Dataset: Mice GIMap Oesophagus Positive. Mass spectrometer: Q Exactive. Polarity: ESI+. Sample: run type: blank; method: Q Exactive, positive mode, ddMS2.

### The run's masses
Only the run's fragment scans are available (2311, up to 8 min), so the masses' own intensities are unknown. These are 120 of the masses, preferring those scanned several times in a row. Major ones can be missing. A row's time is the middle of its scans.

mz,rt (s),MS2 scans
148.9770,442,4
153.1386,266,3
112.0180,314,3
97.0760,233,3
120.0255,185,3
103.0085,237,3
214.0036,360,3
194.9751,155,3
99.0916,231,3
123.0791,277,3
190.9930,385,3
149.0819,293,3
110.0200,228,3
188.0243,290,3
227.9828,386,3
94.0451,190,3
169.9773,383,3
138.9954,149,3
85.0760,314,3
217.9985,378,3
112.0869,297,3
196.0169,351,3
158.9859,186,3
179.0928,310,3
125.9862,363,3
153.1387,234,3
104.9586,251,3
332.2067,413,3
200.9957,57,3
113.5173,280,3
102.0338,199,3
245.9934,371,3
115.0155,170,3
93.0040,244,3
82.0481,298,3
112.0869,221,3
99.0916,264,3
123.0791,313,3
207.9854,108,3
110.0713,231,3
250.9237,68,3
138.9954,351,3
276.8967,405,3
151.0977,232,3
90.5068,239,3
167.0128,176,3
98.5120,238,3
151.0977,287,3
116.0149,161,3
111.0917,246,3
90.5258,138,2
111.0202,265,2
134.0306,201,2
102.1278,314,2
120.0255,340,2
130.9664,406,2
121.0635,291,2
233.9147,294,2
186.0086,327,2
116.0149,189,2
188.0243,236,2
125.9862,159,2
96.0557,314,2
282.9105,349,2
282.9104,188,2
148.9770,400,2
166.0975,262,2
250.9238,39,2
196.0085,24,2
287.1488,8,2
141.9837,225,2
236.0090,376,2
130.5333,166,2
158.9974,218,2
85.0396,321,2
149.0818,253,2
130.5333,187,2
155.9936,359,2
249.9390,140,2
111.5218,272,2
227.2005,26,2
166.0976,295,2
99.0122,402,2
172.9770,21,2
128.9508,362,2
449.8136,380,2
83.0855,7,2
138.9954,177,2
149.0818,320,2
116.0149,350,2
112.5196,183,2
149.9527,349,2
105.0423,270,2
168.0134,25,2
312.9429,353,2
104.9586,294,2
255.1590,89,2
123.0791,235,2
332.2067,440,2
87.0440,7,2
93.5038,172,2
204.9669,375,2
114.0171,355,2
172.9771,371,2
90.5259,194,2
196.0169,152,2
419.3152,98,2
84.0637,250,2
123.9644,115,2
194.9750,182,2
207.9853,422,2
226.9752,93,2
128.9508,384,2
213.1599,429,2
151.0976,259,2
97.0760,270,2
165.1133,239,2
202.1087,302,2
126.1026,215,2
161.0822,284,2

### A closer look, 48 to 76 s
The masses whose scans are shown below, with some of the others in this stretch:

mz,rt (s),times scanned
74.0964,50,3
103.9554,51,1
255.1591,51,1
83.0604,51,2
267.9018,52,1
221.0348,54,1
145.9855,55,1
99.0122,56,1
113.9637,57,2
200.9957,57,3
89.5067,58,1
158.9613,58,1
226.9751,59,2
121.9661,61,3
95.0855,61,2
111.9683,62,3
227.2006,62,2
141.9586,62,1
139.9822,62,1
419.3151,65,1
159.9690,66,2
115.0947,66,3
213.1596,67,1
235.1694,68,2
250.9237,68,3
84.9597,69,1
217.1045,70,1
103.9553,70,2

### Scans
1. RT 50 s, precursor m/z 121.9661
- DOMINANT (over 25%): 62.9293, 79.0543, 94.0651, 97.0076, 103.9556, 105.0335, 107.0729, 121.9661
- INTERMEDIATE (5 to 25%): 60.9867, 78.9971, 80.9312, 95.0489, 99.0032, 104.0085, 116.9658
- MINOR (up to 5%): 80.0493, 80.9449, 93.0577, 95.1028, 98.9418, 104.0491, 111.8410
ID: Mass differences fit H2O to 103.9556. No formula scored well. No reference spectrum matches.

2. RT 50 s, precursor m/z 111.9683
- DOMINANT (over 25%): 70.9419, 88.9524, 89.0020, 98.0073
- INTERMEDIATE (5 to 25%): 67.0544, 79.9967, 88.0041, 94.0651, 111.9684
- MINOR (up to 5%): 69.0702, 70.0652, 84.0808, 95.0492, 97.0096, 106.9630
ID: No formula scored well. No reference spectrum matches.

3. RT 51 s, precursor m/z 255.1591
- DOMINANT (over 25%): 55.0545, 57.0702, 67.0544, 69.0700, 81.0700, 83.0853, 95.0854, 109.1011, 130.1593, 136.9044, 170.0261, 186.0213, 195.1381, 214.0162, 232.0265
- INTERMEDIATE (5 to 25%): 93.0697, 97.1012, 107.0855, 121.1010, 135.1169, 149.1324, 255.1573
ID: Ion formula probably C14H23O4+. Estimated probability 0.88.
Assigned peaks:
255.1573 = precursor
195.1381 = C12H19O2+ (C2H4O2 lost)
149.1324 = C11H17+ (C3H6O4 lost)
135.1169 = C10H15+ (C4H8O4 lost)
121.1010 = C9H13+ (C5H10O4 lost)
109.1011 = C8H13+ (C6H10O4 lost)
107.0855 = C8H11+ (C6H12O4 lost)
97.1012 = C7H13+ (C7H10O4 lost)
95.0854 = C7H11+ (C7H12O4 lost)
93.0697 = C7H9+ (C7H14O4 lost)
83.0853 = C6H11+ (C8H12O4 lost)
81.0700 = C6H9+ (C8H14O4 lost)
69.0700 = C5H9+ (C9H14O4 lost)
67.0544 = C5H7+ (C9H16O4 lost)
57.0702 = C4H9+ (C10H14O4 lost)
55.0545 = C4H7+

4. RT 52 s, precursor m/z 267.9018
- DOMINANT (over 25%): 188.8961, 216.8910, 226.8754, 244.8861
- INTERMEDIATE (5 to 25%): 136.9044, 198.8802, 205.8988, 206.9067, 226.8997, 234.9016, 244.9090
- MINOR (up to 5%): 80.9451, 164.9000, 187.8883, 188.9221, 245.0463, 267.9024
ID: Likely inorganic or metal-containing ion. Estimated probability 0.80.

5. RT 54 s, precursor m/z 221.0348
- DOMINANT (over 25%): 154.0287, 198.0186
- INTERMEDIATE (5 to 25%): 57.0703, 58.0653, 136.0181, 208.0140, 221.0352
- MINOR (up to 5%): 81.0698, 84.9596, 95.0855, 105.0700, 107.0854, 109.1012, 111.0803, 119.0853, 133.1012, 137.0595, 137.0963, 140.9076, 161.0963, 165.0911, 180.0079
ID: No formula scored well. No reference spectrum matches.

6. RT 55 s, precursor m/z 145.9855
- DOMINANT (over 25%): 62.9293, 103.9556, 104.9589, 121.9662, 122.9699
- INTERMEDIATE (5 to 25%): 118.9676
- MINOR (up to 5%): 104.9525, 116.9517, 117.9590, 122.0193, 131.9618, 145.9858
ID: Likely inorganic or metal-containing ion. Estimated probability 0.80.

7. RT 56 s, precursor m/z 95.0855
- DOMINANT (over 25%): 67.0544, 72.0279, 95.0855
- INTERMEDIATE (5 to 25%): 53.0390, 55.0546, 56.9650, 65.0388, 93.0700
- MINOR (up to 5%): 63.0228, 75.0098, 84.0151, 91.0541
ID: Ion formula probably C7H11+. Estimated probability 0.90.
Assigned peaks:
95.0855 = precursor
67.0544 = C5H7+ (C2H4 lost)
65.0388 = C5H5+ (C2H6 lost)
55.0546 = C4H7+ (C3H4 lost)
53.0390 = C4H5+ (C3H6 lost)

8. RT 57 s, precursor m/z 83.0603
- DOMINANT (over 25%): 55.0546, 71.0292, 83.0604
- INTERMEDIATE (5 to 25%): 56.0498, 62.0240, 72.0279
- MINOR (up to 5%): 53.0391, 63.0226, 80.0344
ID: C4H7N2+; most likely C4H6N2 as [M+H]+. No structure assigned.

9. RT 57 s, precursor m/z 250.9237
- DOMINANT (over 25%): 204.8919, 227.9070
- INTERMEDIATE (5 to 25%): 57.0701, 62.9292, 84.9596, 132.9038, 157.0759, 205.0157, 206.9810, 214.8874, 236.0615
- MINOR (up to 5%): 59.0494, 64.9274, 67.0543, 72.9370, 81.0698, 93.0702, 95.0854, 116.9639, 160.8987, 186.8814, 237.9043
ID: Likely inorganic or metal-containing ion. Estimated probability 0.80.

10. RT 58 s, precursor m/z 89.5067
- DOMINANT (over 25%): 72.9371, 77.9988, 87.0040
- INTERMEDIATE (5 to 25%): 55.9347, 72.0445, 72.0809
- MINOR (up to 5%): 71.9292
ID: No formula scored well. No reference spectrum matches.

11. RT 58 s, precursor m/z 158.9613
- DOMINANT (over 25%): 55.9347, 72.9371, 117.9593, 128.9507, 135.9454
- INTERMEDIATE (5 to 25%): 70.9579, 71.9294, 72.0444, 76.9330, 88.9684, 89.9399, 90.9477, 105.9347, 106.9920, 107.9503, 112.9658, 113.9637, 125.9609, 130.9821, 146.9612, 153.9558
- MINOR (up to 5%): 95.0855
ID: Likely salt cluster ion. Estimated probability 0.80.

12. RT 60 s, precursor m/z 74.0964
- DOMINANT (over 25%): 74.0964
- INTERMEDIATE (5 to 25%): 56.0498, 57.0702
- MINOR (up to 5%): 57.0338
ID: The ion is C4H12N+. Estimated probability 1.00.
Assigned peaks:
74.0964 = precursor
57.0702 = C4H9+ (NH3 lost)

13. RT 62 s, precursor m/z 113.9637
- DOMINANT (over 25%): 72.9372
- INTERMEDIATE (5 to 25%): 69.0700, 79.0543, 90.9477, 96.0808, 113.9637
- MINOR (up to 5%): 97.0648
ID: Probably not a sample metabolite as such: iron adduct ion, FeC2H4NO+. Estimated probability 0.97.

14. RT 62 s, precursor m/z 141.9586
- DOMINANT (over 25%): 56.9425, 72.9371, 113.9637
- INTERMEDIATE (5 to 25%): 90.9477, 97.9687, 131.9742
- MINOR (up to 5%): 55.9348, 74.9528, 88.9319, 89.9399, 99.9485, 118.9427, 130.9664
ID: Likely inorganic or metal-containing ion. Estimated probability 0.80.

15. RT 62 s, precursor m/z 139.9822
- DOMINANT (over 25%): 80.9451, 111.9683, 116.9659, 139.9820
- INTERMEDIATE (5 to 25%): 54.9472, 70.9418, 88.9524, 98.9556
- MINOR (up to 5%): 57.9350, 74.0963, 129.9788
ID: Likely inorganic or metal-containing ion. Estimated probability 0.80.

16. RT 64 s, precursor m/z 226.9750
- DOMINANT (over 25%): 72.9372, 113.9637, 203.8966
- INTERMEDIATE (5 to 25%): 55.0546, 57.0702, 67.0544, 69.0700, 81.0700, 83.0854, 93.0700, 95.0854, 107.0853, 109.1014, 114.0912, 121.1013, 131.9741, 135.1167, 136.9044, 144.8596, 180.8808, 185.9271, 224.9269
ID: No formula scored well. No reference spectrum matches.

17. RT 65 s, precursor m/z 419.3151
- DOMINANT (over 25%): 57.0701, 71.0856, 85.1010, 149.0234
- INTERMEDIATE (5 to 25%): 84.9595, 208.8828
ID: Tentative formulas, best first: C26H43O4+ 0.88. If right, neutral C26H42O4, [M+H]+. Under C26H43O4+: assigned ions: 149.0234 C8H5O3+, 85.1010 C6H13+, 71.0856 C5H11+, 57.0701 C4H9+. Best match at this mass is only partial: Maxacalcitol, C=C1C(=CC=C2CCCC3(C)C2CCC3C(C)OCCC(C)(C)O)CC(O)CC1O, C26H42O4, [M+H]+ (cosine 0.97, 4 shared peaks).

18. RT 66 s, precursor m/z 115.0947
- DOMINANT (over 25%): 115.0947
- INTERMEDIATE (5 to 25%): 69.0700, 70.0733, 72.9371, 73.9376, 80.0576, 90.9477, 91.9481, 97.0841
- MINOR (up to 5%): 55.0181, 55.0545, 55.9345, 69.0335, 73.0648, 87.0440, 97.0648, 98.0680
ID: The ion is C6H12NO+. What was isolated is the M+1 isotope of that ion.

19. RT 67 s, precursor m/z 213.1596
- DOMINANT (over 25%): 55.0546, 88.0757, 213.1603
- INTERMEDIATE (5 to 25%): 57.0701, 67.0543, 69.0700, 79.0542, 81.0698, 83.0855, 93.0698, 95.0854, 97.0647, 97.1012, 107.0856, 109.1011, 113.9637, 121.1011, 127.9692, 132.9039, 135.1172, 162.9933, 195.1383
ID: Ion formula probably C11H21N2O2+. Estimated probability 0.80.
Assigned peaks:
213.1603 = precursor
135.1172 = C10H15+ (CH6N2O2 lost)
121.1011 = C9H13+ (C2H8N2O2 lost)
109.1011 = C8H13+ (C3H8N2O2 lost)
107.0856 = C8H11+ (C3H10N2O2 lost)
97.1012 = C7H13+ (C4H8N2O2 lost)
97.0647 = C6H9O+ (C5H12N2O lost)
95.0854 = C7H11+ (C4H10N2O2 lost)
93.0698 = C7H9+ (C4H12N2O2 lost)
88.0757 = C4H10NO+ (C7H11NO lost)
83.0855 = C6H11+ (C5H10N2O2 lost)
81.0698 = C6H9+ (C5H12N2O2 lost)
79.0542 = C6H7+ (C5H14N2O2 lost)
69.0700 = C5H9+ (C6H12N2O2 lost)
67.0543 = C5H7+ (C6H14N2O2 lost)
57.0701 = C4H9+ (C7H12N2O2 lost)
55.0546 = C4H7+ (C7H14N2O2 lost)

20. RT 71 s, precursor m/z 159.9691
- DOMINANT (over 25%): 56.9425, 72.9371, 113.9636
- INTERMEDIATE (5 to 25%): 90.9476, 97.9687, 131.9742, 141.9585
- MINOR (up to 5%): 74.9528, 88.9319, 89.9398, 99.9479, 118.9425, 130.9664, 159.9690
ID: Likely inorganic or metal-containing ion. Estimated probability 0.80.

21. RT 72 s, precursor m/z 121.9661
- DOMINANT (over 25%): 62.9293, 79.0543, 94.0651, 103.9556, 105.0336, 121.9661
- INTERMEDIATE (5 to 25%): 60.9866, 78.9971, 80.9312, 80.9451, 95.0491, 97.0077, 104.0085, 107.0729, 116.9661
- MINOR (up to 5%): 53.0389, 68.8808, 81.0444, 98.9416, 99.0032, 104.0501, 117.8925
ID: Mass differences fit H2O to 103.9556. No formula scored well. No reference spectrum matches.

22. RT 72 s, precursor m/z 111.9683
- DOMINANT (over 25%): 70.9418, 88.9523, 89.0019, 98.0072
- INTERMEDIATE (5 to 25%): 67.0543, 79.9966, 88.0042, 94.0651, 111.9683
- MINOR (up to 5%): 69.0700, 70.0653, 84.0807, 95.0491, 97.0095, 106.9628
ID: No formula scored well. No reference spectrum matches.

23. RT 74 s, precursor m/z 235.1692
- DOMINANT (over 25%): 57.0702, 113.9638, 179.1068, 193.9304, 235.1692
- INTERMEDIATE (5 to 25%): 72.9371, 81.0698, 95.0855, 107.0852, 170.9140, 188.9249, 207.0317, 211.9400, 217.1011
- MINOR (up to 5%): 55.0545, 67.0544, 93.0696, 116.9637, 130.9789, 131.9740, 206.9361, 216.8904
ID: C15H23O2+; most likely C15H22O2 as [M+H]+. No structure assigned.

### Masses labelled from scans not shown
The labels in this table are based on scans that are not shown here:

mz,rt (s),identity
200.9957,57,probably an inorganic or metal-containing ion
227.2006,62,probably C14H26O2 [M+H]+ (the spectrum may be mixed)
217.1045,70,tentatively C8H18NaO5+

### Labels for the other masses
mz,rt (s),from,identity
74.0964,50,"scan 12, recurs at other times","C4H12N+ (perhaps background, or a peak's tail)"
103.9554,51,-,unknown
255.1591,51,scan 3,tentatively C14H23O4+
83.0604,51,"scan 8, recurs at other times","probably C4H6N2 [M+H]+ (perhaps background, or a peak's tail)"
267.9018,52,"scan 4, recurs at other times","probably an inorganic or metal-containing ion (perhaps background, or a peak's tail)"
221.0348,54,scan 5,unknown
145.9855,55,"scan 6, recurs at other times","probably an inorganic or metal-containing ion (perhaps background, or a peak's tail)"
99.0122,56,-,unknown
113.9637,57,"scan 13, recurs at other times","probably an iron adduct ion (perhaps background, or a peak's tail)"
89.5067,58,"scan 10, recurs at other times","unknown (perhaps background, or a peak's tail)"
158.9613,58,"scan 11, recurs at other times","probably a salt cluster ion (perhaps background, or a peak's tail)"
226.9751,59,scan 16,unknown
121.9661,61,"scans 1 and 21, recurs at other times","unknown (perhaps background, or a peak's tail)"
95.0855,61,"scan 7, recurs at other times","tentatively C7H11+ (perhaps background, or a peak's tail)"
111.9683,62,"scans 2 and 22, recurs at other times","unknown (perhaps background, or a peak's tail)"
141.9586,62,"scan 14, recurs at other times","probably an inorganic or metal-containing ion (perhaps background, or a peak's tail)"
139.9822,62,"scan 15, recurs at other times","probably an inorganic or metal-containing ion (perhaps background, or a peak's tail)"
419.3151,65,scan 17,unknown
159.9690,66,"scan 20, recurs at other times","probably an inorganic or metal-containing ion (perhaps background, or a peak's tail)"
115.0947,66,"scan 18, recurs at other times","perhaps an isotope peak of C6H12NO+ (perhaps background, or a peak's tail)"
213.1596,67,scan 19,tentatively C11H21N2O2+
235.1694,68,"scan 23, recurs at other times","probably C15H22O2 [M+H]+ (perhaps background, or a peak's tail)"
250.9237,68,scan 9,probably an inorganic or metal-containing ion
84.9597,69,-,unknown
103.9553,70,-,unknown